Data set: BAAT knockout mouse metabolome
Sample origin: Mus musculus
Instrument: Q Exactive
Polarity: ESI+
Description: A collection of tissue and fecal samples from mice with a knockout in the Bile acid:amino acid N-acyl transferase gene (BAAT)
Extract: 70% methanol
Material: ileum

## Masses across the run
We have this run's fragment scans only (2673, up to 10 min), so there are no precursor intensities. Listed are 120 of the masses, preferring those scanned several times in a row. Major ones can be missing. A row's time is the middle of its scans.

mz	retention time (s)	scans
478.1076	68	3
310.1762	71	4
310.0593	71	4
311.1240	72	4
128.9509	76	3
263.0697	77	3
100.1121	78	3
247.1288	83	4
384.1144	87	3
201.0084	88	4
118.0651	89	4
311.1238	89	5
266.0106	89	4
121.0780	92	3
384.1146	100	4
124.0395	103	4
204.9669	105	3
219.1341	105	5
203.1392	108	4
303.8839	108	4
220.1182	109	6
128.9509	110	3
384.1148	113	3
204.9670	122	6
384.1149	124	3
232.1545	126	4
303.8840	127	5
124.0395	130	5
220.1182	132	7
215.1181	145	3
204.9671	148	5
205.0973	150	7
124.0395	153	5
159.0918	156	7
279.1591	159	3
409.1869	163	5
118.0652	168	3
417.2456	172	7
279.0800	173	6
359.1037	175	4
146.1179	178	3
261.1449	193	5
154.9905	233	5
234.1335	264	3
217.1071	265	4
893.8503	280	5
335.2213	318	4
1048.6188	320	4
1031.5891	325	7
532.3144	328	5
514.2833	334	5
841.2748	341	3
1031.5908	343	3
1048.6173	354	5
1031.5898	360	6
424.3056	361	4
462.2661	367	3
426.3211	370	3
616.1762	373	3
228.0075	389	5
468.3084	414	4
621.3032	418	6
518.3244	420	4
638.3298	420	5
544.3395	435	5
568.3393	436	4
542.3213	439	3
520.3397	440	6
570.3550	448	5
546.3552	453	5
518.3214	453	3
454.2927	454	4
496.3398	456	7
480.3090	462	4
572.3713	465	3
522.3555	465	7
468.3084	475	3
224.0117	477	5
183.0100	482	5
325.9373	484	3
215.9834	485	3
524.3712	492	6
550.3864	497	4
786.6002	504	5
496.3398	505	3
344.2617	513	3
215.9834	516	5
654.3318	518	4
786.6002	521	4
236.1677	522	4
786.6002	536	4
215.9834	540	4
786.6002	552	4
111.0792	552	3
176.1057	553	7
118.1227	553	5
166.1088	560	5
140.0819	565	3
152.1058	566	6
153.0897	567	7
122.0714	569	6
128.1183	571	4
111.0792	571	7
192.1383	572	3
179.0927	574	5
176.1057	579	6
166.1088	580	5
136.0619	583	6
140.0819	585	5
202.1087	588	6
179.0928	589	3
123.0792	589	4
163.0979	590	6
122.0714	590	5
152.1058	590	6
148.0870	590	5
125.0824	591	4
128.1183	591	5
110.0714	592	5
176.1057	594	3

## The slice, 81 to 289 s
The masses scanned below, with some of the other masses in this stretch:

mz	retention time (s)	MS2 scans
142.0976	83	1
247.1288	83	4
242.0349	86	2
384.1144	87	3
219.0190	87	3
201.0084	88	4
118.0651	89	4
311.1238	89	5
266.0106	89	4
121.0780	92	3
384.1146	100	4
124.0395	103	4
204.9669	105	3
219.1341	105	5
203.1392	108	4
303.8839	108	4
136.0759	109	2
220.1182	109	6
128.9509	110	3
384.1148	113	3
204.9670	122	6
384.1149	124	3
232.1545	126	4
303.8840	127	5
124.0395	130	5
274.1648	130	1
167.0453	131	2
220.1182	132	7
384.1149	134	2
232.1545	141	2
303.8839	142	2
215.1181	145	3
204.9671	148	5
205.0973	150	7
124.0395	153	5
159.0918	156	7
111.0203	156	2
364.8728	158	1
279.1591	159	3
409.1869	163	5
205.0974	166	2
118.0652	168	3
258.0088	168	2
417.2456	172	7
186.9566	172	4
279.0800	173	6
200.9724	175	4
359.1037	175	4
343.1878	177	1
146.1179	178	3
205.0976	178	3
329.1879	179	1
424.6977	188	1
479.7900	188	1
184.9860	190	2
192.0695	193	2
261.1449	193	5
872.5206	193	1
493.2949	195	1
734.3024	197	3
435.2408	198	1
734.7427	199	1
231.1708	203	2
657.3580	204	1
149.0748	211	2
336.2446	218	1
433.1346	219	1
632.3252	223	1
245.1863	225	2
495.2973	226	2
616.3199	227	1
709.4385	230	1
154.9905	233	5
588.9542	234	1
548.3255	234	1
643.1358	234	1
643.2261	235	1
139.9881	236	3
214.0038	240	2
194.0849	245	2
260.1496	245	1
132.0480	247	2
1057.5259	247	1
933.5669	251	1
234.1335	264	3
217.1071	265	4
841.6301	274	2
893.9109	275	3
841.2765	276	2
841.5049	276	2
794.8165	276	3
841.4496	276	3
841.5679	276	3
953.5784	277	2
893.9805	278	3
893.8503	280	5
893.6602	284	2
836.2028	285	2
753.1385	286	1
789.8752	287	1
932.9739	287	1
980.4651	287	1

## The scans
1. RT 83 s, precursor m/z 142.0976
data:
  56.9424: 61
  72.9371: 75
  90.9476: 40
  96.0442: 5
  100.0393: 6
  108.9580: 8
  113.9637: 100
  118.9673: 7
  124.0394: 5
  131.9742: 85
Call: Likely inorganic or metal-containing ion.

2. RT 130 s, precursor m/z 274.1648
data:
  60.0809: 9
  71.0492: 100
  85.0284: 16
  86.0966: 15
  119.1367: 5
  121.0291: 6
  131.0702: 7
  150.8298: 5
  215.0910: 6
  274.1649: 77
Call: Likely formula C13H23NO5 ([M+H]+, ion C13H24NO5+).
Peaks:
- 60.0809: C3H10N+
- 71.0492: C4H7O+
- 85.0284: C4H5O2+
- 86.0966: C5H12N+
- 121.0291: C7H5O2+
- 131.0702: C6H11O3+
- 215.0910: C10H15O5+ (C3H9N lost)
- 274.1649: precursor

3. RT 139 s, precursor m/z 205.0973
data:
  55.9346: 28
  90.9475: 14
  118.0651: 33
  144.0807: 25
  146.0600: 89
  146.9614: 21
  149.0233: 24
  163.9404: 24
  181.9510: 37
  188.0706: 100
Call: [M+H]+ of C11H12N2O2; a weak lead is Tryptophan, NC(Cc1c[nH]c2ccccc12)C(=O)O or something close to it. A better scan would help confirm this.
Peaks:
- 118.0651: C8H8N+ (C3H5NO2 lost)
- 144.0807: C10H10N+ (CH3NO2 lost)
- 146.0600: C9H8NO+ (C2H5NO lost)
- 188.0706: C11H10NO2+ (NH3 lost)
Possible structures for C11H12N2O2 [M+H]+ (probability):
- Tryptophan, NC(Cc1c[nH]c2ccccc12)C(=O)O, p=0.47
- none of these, p=0.53

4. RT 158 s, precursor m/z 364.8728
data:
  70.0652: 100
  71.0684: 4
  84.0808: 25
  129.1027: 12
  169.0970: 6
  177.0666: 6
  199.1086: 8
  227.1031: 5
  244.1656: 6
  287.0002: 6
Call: Low-mass fragments fit 129.1027 C6H13N2O+, 84.0808 C5H10N+, 70.0652 C4H8N+. Often a marker: 84.0808 (lysine or pipecolate immonium), 70.0652 (proline immonium); isomers are possible.

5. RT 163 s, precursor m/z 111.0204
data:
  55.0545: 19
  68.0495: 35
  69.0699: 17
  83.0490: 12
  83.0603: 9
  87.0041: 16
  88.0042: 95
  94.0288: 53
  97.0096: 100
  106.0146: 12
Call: Unknown.

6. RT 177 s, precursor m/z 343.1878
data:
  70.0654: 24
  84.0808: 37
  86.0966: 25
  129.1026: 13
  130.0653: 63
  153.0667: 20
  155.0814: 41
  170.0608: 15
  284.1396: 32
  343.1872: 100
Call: [M+H]+ of C17H22N6O2; a weak lead is NC(N)=NCCCC1NC(=O)C(Cc2c[nH]c3ccccc23)NC1=O or something close to it. A better scan would help confirm this.
Peaks:
- 70.0654: C4H8N+
- 84.0808: C5H10N+
- 86.0966: C5H12N+
- 129.1026: C6H13N2O+
- 130.0653: C9H8N+
- 153.0667: C7H9N2O2+
- 155.0814: C7H11N2O2+
- 170.0608: C11H8NO+
- 284.1396: C16H18N3O2+ (CH5N3 lost)
- 343.1872: precursor

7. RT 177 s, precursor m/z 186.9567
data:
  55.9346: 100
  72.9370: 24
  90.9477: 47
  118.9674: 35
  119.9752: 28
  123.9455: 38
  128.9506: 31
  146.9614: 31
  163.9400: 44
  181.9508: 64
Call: Likely inorganic or metal-containing ion.

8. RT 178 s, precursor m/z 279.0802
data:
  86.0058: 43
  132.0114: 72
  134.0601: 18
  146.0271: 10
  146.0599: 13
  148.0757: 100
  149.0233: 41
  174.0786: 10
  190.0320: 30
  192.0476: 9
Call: Likely O=C(O)C1CSC(Cc2c[nH]c3ccc(O)cc23)N1 (C13H14N2O3S, [M+H]+). Likely class: Carboxylic acids and derivatives.
Peaks:
- 86.0058: C3H4NS+
- 132.0114: C4H6NO2S+ (*C1NC(C(=O)O)CS1)
- 134.0601: C8H8NO+ (*c1c[nH]c2ccc(O)cc12)
- 146.0271: C5H8NO2S+ (*CC1NC(C(=O)O)CS1)
- 146.0599: C9H8NO+ (*Cc1c[nH]c2ccc(O)cc12)
- 148.0757: C9H10NO+ (*Cc1c[nH]c2ccc(O)cc12)
- 149.0233: C8H5O3+
- 190.0320: C10H8NOS+ (C3H7NO2 lost)
- 192.0476: C10H10NOS+ (C3H5NO2 lost)
Possible structures for C13H14N2O3S [M+H]+ (probability):
- O=C(O)C1CSC(Cc2c[nH]c3ccc(O)cc23)N1, p=0.71
- none of these, p=0.29

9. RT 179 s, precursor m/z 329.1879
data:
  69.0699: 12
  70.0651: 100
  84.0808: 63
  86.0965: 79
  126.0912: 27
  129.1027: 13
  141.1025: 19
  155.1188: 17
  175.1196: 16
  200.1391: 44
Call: Low-mass fragments fit 141.1025 C7H13N2O+, 129.1027 C6H13N2O+, 126.0912 C7H12NO+, 86.0965 C5H12N+, 84.0808 C5H10N+, 70.0651 C4H8N+, 69.0699 C5H9+. Often a marker: 86.0965 (leucine or isoleucine immonium), 84.0808 (lysine or pipecolate immonium), 70.0651 (proline immonium); isomers are possible.

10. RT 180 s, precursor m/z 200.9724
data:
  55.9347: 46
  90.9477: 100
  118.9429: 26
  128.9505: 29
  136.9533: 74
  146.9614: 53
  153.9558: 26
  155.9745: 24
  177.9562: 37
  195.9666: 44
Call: Likely inorganic or metal-containing ion.

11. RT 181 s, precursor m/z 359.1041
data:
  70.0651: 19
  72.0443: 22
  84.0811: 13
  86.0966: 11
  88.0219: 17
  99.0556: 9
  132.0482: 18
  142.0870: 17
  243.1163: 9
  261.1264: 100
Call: Likely Phosphopantetheine, CC(C)(COP(=O)(O)O)C(O)C(=O)NCCC(=O)NCCS (C11H23N2O7PS, [M+H]+).
Peaks:
- 70.0651: C4H8N+
- 72.0443: C3H6NO+
- 84.0811: C5H10N+
- 86.0966: C5H12N+
- 88.0219: C3H6NS+
- 99.0556: C4H7N2O+
- 132.0482: C5H10NOS+ (*CCC(=O)NCCS)
- 142.0870: C7H12NO2+
- 261.1264: C11H21N2O3S+ (*CC(C)(C)C(O)C(=O)NCCC(=O)NCCS)
Possible structures for C11H23N2O7PS [M+H]+ (probability):
- Phosphopantetheine, CC(C)(COP(=O)(O)O)C(O)C(=O)NCCC(=O)NCCS, p=0.78
- none of these, p=0.22

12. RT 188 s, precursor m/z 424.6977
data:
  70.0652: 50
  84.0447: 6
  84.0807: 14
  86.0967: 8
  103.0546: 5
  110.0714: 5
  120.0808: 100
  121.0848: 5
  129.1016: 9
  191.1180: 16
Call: Low-mass fragments fit 120.0808 C8H10N+, 110.0714 C5H8N3+, 103.0546 C8H7+, 86.0967 C5H12N+, 84.0807 C5H10N+, 84.0447 C4H6NO+, 70.0652 C4H8N+. Often a marker: 120.0808 (phenylalanine immonium), 70.0652 (proline immonium); isomers are possible.

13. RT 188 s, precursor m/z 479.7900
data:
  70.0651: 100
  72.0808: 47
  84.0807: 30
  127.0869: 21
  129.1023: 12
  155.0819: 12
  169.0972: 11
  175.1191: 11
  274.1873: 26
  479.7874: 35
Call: Low-mass fragments fit 169.0972 C8H13N2O2+, 155.0819 C7H11N2O2+, 129.1023 C6H13N2O+, 127.0869 C6H11N2O+, 84.0807 C5H10N+, 72.0808 C4H10N+, 70.0651 C4H8N+. Often a marker: 84.0807 (lysine or pipecolate immonium), 70.0651 (proline immonium); isomers are possible.

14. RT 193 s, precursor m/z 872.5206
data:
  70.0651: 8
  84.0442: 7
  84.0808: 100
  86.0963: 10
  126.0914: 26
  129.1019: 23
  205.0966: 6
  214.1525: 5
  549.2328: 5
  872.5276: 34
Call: Best ion formula, uncertain: C38H70N11O12+. This ion alone may not settle the call.
Peaks:
- 70.0651: C4H8N+
- 84.0442: C4H6NO+
- 84.0808: C5H10N+
- 86.0963: C5H12N+
- 126.0914: C7H12NO+
- 129.1019: C6H13N2O+
- 205.0966: C11H13N2O2+
- 872.5276: precursor

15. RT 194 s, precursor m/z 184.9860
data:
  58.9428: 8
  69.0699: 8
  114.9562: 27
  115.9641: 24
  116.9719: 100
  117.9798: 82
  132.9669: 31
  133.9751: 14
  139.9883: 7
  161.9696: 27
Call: Likely inorganic or metal-containing ion.

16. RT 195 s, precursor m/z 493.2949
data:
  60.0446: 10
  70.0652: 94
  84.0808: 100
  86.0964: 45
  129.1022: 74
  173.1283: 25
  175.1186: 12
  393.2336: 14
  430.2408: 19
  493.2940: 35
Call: Low-mass fragments fit 173.1283 C8H17N2O2+, 129.1022 C6H13N2O+, 86.0964 C5H12N+, 84.0808 C5H10N+, 70.0652 C4H8N+, 60.0446 C2H6NO+. Often a marker: 86.0964 (leucine or isoleucine immonium), 84.0808 (lysine or pipecolate immonium), 70.0652 (proline immonium); isomers are possible.

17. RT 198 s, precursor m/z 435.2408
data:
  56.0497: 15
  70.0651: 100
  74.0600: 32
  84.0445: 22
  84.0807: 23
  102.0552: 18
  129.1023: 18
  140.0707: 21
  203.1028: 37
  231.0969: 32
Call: Low-mass fragments fit 140.0707 C7H10NO2+, 129.1023 C6H13N2O+, 102.0552 C4H8NO2+, 84.0807 C5H10N+, 84.0445 C4H6NO+, 74.0600 C3H8NO+, 70.0651 C4H8N+, 56.0497 C3H6N+. Often a marker: 84.0807 (lysine or pipecolate immonium), 84.0445 (glutamate or glutamine fragment), 70.0651 (proline immonium); isomers are possible.

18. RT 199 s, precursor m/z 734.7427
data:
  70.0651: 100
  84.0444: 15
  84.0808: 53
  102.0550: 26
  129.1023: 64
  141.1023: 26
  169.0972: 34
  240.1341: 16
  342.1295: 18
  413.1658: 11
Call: Low-mass fragments fit 169.0972 C8H13N2O2+, 141.1023 C7H13N2O+, 129.1023 C6H13N2O+, 102.0550 C4H8NO2+, 84.0808 C5H10N+, 84.0444 C4H6NO+, 70.0651 C4H8N+. Often a marker: 84.0808 (lysine or pipecolate immonium), 70.0651 (proline immonium); isomers are possible.

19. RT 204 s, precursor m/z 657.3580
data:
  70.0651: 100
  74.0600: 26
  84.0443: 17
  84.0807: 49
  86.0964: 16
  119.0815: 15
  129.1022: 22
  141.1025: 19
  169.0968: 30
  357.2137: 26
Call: Best ion formula, uncertain: C30H54N2NaO12+. This ion alone may not settle the call.
Peaks:
- 70.0651: C4H8N+
- 74.0600: C3H8NO+
- 84.0443: C4H6NO+
- 84.0807: C5H10N+
- 86.0964: C5H12N+
- 119.0815: C4H11N2O2+
- 129.1022: C6H13N2O+
- 141.1025: C7H13N2O+
- 169.0968: C8H13N2O2+
- 357.2137: C19H30N2NaO3+

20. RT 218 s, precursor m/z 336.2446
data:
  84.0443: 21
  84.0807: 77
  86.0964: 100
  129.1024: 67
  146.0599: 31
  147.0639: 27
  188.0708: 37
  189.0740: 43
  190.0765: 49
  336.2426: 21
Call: Low-mass fragments fit 129.1024 C6H13N2O+, 86.0964 C5H12N+, 84.0807 C5H10N+, 84.0443 C4H6NO+. Often a marker: 86.0964 (leucine or isoleucine immonium), 84.0807 (lysine or pipecolate immonium), 84.0443 (glutamate or glutamine fragment); isomers are possible.

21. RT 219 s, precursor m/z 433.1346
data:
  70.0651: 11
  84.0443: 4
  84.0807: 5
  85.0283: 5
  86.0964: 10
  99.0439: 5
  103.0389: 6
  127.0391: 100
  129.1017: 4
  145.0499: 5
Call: Low-mass fragments fit 127.0391 C6H7O3+, 103.0389 C4H7O3+, 86.0964 C5H12N+, 84.0807 C5H10N+, 70.0651 C4H8N+.

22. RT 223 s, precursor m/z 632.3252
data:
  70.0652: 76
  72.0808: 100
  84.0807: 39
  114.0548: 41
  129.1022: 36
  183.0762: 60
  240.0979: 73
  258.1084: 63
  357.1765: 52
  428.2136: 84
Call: Low-mass fragments fit 129.1022 C6H13N2O+, 114.0548 C5H8NO2+, 84.0807 C5H10N+, 72.0808 C4H10N+, 70.0652 C4H8N+. Often a marker: 84.0807 (lysine or pipecolate immonium), 70.0652 (proline immonium); isomers are possible. Ranked ion formulas (unconfirmed): C26H46N7O11+, score 0.18.

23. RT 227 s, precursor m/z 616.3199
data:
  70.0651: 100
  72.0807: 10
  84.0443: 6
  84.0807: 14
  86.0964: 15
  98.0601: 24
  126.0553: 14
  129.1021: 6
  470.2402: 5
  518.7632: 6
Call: Low-mass fragments fit 129.1021 C6H13N2O+, 126.0553 C6H8NO2+, 98.0601 C5H8NO+, 86.0964 C5H12N+, 84.0807 C5H10N+, 84.0443 C4H6NO+, 72.0807 C4H10N+, 70.0651 C4H8N+. Often a marker: 86.0964 (leucine or isoleucine immonium), 70.0651 (proline immonium); isomers are possible.

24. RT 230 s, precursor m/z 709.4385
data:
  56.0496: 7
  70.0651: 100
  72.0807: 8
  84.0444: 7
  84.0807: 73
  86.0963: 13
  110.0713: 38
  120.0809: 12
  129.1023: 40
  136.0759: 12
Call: Low-mass fragments fit 136.0759 C8H10NO+, 129.1023 C6H13N2O+, 120.0809 C8H10N+, 110.0713 C5H8N3+, 86.0963 C5H12N+, 84.0807 C5H10N+, 84.0444 C4H6NO+, 72.0807 C4H10N+, 70.0651 C4H8N+, 56.0496 C3H6N+. Often a marker: 110.0713 (histidine immonium), 84.0807 (lysine or pipecolate immonium), 70.0651 (proline immonium); isomers are possible. Ranked ion formulas (unconfirmed): C36H61N4O10+, score 0.09.

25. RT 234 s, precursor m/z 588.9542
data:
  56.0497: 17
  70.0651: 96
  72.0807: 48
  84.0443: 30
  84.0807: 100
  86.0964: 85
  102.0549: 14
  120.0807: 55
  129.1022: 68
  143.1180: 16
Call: Low-mass fragments fit 143.1180 C7H15N2O+, 129.1022 C6H13N2O+, 120.0807 C8H10N+, 102.0549 C4H8NO2+, 86.0964 C5H12N+, 84.0807 C5H10N+, 84.0443 C4H6NO+, 72.0807 C4H10N+, 70.0651 C4H8N+, 56.0497 C3H6N+. Often a marker: 120.0807 (phenylalanine immonium), 86.0964 (leucine or isoleucine immonium), 84.0807 (lysine or pipecolate immonium); isomers are possible.

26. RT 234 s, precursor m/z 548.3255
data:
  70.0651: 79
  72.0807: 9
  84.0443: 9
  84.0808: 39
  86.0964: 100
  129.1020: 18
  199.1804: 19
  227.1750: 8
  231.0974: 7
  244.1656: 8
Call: Low-mass fragments fit 129.1020 C6H13N2O+, 86.0964 C5H12N+, 84.0808 C5H10N+, 84.0443 C4H6NO+, 72.0807 C4H10N+, 70.0651 C4H8N+. Often a marker: 86.0964 (leucine or isoleucine immonium), 84.0808 (lysine or pipecolate immonium), 70.0651 (proline immonium); isomers are possible.

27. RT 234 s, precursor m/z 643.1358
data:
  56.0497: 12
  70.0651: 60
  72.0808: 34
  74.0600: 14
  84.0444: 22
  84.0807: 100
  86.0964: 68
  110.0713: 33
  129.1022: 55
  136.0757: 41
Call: Low-mass fragments fit 136.0757 C8H10NO+, 129.1022 C6H13N2O+, 110.0713 C5H8N3+, 86.0964 C5H12N+, 84.0807 C5H10N+, 84.0444 C4H6NO+, 74.0600 C3H8NO+, 72.0808 C4H10N+, 70.0651 C4H8N+, 56.0497 C3H6N+. Often a marker: 136.0757 (tyrosine immonium), 110.0713 (histidine immonium), 86.0964 (leucine or isoleucine immonium); isomers are possible.

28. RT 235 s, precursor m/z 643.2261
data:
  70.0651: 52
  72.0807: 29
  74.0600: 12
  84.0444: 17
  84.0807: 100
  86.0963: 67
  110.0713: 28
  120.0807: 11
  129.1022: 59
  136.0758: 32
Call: Low-mass fragments fit 136.0758 C8H10NO+, 129.1022 C6H13N2O+, 120.0807 C8H10N+, 110.0713 C5H8N3+, 86.0963 C5H12N+, 84.0807 C5H10N+, 84.0444 C4H6NO+, 74.0600 C3H8NO+, 72.0807 C4H10N+, 70.0651 C4H8N+. Often a marker: 136.0758 (tyrosine immonium), 110.0713 (histidine immonium), 86.0963 (leucine or isoleucine immonium); isomers are possible.

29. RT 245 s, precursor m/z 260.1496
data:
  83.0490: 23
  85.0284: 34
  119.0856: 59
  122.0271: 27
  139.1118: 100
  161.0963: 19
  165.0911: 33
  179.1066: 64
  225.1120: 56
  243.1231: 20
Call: Best ion formula, uncertain: C12H22NO5+.
Peaks:
- 83.0490: C5H7O+
- 85.0284: C4H5O2+
- 119.0856: C9H11+
- 139.1118: C9H15O+
- 161.0963: C11H13O+
- 165.0911: C10H13O2+
- 179.1066: C11H15O2+
- 225.1120: C12H17O4+ (H2O + NH3 lost)
- 243.1231: C12H19O5+ (NH3 lost)

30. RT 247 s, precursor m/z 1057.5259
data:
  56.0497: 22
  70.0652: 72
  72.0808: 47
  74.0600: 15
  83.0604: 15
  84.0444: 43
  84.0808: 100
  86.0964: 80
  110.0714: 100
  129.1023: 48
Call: Low-mass fragments fit 129.1023 C6H13N2O+, 110.0714 C5H8N3+, 86.0964 C5H12N+, 84.0808 C5H10N+, 84.0444 C4H6NO+, 83.0604 C4H7N2+, 74.0600 C3H8NO+, 72.0808 C4H10N+, 70.0652 C4H8N+, 56.0497 C3H6N+. Often a marker: 110.0714 (histidine immonium), 86.0964 (leucine or isoleucine immonium), 84.0808 (lysine or pipecolate immonium); isomers are possible.

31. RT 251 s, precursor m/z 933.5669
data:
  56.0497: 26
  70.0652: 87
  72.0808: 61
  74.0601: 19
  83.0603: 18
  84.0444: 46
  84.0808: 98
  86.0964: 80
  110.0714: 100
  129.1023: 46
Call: Low-mass fragments fit 129.1023 C6H13N2O+, 110.0714 C5H8N3+, 86.0964 C5H12N+, 84.0808 C5H10N+, 84.0444 C4H6NO+, 83.0603 C4H7N2+, 74.0601 C3H8NO+, 72.0808 C4H10N+, 70.0652 C4H8N+, 56.0497 C3H6N+. Often a marker: 110.0714 (histidine immonium), 86.0964 (leucine or isoleucine immonium), 84.0808 (lysine or pipecolate immonium); isomers are possible.

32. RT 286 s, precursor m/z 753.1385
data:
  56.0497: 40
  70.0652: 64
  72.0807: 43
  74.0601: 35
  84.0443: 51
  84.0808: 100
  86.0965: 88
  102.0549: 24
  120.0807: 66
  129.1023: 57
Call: Low-mass fragments fit 129.1023 C6H13N2O+, 120.0807 C8H10N+, 102.0549 C4H8NO2+, 86.0965 C5H12N+, 84.0808 C5H10N+, 84.0443 C4H6NO+, 74.0601 C3H8NO+, 72.0807 C4H10N+, 70.0652 C4H8N+, 56.0497 C3H6N+. Often a marker: 120.0807 (phenylalanine immonium), 86.0965 (leucine or isoleucine immonium), 84.0808 (lysine or pipecolate immonium); isomers are possible.

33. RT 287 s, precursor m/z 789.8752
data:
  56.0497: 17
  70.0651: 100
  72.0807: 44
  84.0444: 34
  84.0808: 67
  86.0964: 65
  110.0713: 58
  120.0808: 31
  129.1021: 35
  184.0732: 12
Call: Low-mass fragments fit 129.1021 C6H13N2O+, 120.0808 C8H10N+, 110.0713 C5H8N3+, 86.0964 C5H12N+, 84.0808 C5H10N+, 84.0444 C4H6NO+, 72.0807 C4H10N+, 70.0651 C4H8N+, 56.0497 C3H6N+. Often a marker: 120.0808 (phenylalanine immonium), 110.0713 (histidine immonium), 84.0808 (lysine or pipecolate immonium); isomers are possible.

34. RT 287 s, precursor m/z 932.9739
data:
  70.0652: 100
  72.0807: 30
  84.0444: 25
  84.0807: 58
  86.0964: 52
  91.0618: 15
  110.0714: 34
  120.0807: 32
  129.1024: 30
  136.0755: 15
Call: Low-mass fragments fit 136.0755 C8H10NO+, 129.1024 C6H13N2O+, 120.0807 C8H10N+, 110.0714 C5H8N3+, 86.0964 C5H12N+, 84.0807 C5H10N+, 84.0444 C4H6NO+, 72.0807 C4H10N+, 70.0652 C4H8N+. Often a marker: 120.0807 (phenylalanine immonium), 110.0714 (histidine immonium), 86.0964 (leucine or isoleucine immonium); isomers are possible.

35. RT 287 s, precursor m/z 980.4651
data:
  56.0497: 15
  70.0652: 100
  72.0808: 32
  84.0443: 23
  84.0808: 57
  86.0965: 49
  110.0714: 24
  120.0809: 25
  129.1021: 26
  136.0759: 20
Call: Low-mass fragments fit 136.0759 C8H10NO+, 129.1021 C6H13N2O+, 120.0809 C8H10N+, 110.0714 C5H8N3+, 86.0965 C5H12N+, 84.0808 C5H10N+, 84.0443 C4H6NO+, 72.0808 C4H10N+, 70.0652 C4H8N+, 56.0497 C3H6N+. Often a marker: 136.0759 (tyrosine immonium), 120.0809 (phenylalanine immonium), 110.0714 (histidine immonium); isomers are possible.

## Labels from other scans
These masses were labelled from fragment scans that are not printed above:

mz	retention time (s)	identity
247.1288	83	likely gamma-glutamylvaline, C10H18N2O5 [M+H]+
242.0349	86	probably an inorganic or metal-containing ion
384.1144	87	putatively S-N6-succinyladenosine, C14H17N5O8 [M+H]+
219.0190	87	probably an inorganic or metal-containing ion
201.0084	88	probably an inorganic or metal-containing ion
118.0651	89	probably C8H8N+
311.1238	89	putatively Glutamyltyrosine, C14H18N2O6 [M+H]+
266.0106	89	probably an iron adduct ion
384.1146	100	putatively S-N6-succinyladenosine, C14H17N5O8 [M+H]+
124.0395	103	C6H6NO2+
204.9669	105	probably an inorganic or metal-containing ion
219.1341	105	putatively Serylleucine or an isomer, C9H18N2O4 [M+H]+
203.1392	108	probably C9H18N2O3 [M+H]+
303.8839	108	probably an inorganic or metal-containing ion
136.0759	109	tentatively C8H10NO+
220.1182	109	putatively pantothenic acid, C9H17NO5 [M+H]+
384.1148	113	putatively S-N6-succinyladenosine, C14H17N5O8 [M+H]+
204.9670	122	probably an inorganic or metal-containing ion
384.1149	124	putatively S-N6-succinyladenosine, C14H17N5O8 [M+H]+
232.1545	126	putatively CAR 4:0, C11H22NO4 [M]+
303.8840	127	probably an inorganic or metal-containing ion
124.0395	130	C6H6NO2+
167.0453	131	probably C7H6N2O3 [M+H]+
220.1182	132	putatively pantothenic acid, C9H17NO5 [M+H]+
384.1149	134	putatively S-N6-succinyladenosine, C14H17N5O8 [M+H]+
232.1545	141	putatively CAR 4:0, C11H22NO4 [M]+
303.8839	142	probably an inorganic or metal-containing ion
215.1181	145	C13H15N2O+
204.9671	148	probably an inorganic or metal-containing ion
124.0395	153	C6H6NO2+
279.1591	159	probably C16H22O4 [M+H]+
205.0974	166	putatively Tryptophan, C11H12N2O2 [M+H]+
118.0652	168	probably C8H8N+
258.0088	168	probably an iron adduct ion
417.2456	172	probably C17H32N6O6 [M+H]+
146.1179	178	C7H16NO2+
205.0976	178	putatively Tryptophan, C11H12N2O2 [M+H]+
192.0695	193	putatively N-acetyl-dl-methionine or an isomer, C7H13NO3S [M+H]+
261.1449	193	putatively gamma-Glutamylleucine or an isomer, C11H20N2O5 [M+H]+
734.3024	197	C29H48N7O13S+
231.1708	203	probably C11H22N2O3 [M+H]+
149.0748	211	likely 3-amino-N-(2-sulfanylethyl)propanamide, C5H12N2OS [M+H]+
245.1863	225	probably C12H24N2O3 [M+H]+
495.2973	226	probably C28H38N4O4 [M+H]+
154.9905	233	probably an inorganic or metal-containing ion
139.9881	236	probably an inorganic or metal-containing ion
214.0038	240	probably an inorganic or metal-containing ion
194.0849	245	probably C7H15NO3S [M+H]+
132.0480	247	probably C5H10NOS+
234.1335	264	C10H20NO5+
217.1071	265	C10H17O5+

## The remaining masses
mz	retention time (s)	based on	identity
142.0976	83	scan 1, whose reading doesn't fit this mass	not assigned
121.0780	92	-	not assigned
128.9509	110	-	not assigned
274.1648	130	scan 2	probably C13H23NO5 [M+H]+
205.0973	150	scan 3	tentatively Tryptophan or an isomer, C11H12N2O2 [M+H]+
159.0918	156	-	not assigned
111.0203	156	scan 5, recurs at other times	not assigned (perhaps background, or a peak's tail)
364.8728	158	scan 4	not assigned
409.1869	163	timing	probably [2M+H]+ of the molecule that gives 205.0974 (putatively Tryptophan)
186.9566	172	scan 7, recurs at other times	probably an inorganic or metal-containing ion (perhaps background, or a peak's tail)
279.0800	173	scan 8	likely O=C(O)C1CSC(Cc2c[nH]c3ccc(O)cc23)N1, C13H14N2O3S [M+H]+
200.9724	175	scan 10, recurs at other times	probably an inorganic or metal-containing ion (perhaps background, or a peak's tail)
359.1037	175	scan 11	likely Phosphopantetheine, C11H23N2O7PS [M+H]+
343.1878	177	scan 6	tentatively NC(N)=NCCCC1NC(=O)C(Cc2c[nH]c3ccccc23)NC1=O or an isomer, C17H22N6O2 [M+H]+
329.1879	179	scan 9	not assigned
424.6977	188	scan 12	not assigned
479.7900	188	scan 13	not assigned
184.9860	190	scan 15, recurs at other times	probably an inorganic or metal-containing ion (perhaps background, or a peak's tail)
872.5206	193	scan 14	tentatively C38H70N11O12+
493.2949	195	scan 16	not assigned
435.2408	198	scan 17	not assigned
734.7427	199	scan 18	not assigned
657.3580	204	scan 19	tentatively C30H54N2NaO12+
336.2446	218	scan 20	not assigned
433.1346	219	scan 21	not assigned
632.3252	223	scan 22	not assigned
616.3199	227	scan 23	not assigned
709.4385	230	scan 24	not assigned
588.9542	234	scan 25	not assigned
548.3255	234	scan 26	not assigned
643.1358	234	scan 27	not assigned
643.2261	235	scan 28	not assigned
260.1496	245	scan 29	tentatively C12H22NO5+
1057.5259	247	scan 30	not assigned
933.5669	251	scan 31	not assigned
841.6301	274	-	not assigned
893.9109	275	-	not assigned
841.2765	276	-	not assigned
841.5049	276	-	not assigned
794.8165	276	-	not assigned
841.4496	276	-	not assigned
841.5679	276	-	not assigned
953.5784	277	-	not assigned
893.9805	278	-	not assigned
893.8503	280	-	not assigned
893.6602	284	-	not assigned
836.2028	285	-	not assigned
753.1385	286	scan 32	not assigned
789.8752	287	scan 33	not assigned
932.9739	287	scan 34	not assigned
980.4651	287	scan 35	not assigned

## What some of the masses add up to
- At 166 s, 2 masses probably come from one molecule, putatively Tryptophan (C11H12N2O2): 205.0974 [M+H]+ and 409.1869 [2M+H]+.